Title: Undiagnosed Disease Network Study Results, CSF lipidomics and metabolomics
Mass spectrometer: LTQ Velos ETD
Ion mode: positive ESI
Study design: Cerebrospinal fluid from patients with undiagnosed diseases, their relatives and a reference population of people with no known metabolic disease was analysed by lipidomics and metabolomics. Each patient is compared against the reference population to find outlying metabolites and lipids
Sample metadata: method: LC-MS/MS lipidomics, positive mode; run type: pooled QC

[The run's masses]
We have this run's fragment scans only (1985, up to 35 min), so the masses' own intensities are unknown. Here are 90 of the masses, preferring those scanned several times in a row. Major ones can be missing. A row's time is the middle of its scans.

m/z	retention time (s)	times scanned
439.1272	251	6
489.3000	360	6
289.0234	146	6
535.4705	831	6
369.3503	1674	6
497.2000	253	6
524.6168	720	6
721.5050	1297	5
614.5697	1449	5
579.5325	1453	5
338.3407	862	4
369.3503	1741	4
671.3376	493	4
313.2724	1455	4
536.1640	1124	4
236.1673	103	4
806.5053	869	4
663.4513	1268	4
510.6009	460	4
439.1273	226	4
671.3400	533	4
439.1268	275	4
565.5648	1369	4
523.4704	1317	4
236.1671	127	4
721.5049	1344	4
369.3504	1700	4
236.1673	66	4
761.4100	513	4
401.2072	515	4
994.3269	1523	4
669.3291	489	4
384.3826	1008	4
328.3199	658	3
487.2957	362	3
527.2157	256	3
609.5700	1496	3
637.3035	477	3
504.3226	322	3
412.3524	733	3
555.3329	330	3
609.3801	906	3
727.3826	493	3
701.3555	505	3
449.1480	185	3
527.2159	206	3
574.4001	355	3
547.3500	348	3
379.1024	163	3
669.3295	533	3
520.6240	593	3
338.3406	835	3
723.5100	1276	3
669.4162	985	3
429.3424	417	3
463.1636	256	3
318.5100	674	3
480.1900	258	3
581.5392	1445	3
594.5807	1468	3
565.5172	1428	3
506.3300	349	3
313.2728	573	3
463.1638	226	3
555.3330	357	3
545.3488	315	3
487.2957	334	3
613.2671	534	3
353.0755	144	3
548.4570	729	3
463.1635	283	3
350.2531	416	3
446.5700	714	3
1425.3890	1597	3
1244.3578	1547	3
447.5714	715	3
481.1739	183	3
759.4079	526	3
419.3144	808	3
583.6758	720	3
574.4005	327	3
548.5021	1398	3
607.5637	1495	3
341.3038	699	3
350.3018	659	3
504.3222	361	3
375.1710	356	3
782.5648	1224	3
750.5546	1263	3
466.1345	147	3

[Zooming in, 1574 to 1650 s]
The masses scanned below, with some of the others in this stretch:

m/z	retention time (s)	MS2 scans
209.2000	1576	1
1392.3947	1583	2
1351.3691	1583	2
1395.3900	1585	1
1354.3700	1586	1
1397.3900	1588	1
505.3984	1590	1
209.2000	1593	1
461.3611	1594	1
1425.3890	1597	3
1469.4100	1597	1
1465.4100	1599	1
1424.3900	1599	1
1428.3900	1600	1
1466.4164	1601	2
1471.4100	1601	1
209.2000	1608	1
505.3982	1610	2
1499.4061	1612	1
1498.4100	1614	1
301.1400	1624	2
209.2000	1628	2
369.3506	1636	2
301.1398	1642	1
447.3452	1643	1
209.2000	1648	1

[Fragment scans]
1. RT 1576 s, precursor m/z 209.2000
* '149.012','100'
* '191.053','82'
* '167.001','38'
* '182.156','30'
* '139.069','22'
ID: Tentative composition C13H25N2+. A better scan would help confirm this. Some main peaks are unassigned, so the spectrum may be mixed.

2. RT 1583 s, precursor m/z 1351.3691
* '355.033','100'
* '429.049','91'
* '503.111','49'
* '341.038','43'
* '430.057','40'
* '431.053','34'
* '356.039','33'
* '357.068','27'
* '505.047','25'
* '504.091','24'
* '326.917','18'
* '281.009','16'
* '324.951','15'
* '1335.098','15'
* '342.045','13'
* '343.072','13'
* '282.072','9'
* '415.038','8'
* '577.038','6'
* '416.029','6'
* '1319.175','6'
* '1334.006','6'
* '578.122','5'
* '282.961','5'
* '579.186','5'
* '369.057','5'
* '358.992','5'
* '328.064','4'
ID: Likely siloxane background ion. A better scan would help confirm this. Estimated probability 0.93.

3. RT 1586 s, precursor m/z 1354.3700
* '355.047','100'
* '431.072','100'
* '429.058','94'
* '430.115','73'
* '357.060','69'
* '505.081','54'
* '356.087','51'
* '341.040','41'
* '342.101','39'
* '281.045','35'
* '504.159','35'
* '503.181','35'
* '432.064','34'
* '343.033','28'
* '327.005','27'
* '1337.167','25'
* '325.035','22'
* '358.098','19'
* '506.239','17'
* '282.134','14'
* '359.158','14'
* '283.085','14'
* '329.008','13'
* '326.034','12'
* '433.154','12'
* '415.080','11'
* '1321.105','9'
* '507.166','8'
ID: Likely siloxane background ion. A better scan would help confirm this. Estimated probability 0.93.

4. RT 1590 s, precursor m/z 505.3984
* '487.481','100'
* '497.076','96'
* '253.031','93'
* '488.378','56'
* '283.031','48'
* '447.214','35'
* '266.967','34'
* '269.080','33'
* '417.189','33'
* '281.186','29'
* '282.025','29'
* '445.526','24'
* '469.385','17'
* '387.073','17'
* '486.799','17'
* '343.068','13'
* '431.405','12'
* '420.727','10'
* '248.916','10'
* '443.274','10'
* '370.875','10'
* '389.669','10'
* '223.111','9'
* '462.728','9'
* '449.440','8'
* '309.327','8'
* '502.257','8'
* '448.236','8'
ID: Tentative composition C30H53N2O4+. A better scan would help confirm this. Some main peaks are unassigned, so the spectrum may be mixed.

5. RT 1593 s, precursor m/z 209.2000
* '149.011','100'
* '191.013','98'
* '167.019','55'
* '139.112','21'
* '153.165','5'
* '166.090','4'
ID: Tentative composition C13H25N2+. A better scan would help confirm this. Some main peaks are unassigned, so the spectrum may be mixed.

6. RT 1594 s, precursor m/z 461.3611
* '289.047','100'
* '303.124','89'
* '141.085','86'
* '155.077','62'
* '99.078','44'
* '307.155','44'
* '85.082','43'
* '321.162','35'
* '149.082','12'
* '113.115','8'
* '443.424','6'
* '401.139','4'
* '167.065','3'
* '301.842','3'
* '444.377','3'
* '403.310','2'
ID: Tentative composition C29H49O4+. A better scan would help confirm this. Some main peaks are unassigned, so the spectrum may be mixed.

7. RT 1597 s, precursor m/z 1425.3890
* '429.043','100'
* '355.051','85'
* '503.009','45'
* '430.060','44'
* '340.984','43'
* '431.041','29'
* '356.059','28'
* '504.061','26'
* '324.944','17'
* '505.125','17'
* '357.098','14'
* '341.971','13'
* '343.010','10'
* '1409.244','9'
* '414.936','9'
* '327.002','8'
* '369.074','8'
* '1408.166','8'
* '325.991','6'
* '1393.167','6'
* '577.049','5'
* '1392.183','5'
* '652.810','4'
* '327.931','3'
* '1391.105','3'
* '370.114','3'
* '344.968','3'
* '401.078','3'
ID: Likely siloxane background ion. A better scan would help confirm this. Estimated probability 0.93.

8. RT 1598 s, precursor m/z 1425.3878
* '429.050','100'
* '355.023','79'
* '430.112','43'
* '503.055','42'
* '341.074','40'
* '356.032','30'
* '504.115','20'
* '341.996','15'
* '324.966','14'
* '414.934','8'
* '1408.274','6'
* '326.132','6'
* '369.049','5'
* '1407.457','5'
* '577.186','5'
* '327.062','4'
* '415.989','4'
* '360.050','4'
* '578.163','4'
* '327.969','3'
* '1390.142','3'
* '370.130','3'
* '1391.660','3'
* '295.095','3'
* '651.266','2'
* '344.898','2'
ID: Likely siloxane background ion. A better scan would help confirm this. Estimated probability 0.93.

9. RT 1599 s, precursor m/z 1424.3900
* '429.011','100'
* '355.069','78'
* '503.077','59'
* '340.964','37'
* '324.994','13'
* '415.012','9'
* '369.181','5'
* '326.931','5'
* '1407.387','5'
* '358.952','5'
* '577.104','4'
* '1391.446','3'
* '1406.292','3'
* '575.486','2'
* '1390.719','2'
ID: Likely siloxane background ion. A better scan would help confirm this. Estimated probability 0.93.

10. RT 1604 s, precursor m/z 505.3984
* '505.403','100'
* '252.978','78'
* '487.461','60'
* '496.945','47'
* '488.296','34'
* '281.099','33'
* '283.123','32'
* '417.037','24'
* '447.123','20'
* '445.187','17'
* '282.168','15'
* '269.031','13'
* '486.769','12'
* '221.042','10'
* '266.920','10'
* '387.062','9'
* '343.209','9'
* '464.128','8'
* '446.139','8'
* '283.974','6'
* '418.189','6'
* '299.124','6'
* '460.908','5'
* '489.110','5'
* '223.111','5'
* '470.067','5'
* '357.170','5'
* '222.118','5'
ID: Tentative composition C30H53N2O4+. A better scan would help confirm this. Some main peaks are unassigned, so the spectrum may be mixed.

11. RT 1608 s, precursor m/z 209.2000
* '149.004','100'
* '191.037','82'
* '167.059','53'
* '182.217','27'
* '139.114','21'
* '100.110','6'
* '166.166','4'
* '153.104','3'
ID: Tentative composition C13H25N2+. A better scan would help confirm this. Some main peaks are unassigned, so the spectrum may be mixed.

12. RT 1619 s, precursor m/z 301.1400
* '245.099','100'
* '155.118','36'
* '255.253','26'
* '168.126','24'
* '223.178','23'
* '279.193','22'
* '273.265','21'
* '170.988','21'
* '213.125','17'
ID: Tentative composition C16H22NaO4+. A better scan would help confirm this.

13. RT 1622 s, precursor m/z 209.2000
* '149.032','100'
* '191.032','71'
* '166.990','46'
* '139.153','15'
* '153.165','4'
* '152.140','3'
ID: Tentative composition C13H25N2+. A better scan would help confirm this. Some main peaks are unassigned, so the spectrum may be mixed.

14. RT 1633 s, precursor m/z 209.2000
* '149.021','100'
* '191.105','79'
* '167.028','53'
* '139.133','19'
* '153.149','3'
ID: Tentative composition C13H25N2+. A better scan would help confirm this. Some main peaks are unassigned, so the spectrum may be mixed.

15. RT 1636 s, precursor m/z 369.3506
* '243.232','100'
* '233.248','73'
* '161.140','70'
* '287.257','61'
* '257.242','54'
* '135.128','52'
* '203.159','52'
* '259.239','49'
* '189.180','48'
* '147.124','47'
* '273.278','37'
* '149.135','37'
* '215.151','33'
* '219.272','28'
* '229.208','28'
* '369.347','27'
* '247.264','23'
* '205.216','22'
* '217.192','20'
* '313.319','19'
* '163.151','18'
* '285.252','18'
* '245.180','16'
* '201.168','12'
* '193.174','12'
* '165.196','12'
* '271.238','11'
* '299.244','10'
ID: Composition C27H45+; not identified further. A better scan would help confirm this. Some main peaks are unassigned, so the spectrum may be mixed.

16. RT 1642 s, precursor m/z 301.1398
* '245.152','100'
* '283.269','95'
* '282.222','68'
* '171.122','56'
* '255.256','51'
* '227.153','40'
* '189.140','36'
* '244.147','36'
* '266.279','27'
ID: Tentative composition C16H22NaO4+. A better scan would help confirm this.

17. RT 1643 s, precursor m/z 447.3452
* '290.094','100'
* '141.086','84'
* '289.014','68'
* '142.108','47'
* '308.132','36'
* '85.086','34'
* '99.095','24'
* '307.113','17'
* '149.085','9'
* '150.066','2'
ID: Tentative composition C28H47O4+. A better scan would help confirm this. Some main peaks are unassigned, so the spectrum may be mixed.

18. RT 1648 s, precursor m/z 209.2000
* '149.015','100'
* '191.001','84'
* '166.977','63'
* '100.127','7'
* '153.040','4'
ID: Tentative composition C13H25N2+. A better scan would help confirm this. Some main peaks are unassigned, so the spectrum may be mixed.

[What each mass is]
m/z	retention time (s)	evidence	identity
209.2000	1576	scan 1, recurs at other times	tentatively C13H25N2+ (the spectrum may be mixed) (perhaps background, or a peak's tail)
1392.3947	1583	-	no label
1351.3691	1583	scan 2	probably a siloxane background ion
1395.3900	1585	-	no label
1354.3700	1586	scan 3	probably a siloxane background ion
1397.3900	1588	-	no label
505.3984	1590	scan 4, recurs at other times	tentatively C30H53N2O4+ (the spectrum may be mixed) (perhaps background, or a peak's tail)
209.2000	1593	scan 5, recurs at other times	tentatively C13H25N2+ (the spectrum may be mixed) (perhaps background, or a peak's tail)
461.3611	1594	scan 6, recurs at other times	tentatively C29H49O4+ (the spectrum may be mixed) (perhaps background, or a peak's tail)
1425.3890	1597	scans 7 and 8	probably a siloxane background ion
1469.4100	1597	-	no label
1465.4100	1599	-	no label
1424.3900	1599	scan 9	probably a siloxane background ion
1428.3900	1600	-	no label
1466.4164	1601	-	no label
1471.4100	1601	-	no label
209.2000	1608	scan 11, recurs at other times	tentatively C13H25N2+ (the spectrum may be mixed) (perhaps background, or a peak's tail)
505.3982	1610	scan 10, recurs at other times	tentatively C30H53N2O4+ (the spectrum may be mixed) (perhaps background, or a peak's tail)
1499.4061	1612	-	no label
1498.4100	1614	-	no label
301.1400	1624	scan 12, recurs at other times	tentatively C16H22NaO4+ (perhaps background, or a peak's tail)
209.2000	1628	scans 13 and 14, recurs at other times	tentatively C13H25N2+ (the spectrum may be mixed) (perhaps background, or a peak's tail)
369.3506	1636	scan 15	probably C27H45+ (the spectrum may be mixed)
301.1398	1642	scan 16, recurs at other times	tentatively C16H22NaO4+ (perhaps background, or a peak's tail)
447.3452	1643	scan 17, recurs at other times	tentatively C28H47O4+ (the spectrum may be mixed) (perhaps background, or a peak's tail)
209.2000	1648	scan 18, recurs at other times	tentatively C13H25N2+ (the spectrum may be mixed) (perhaps background, or a peak's tail)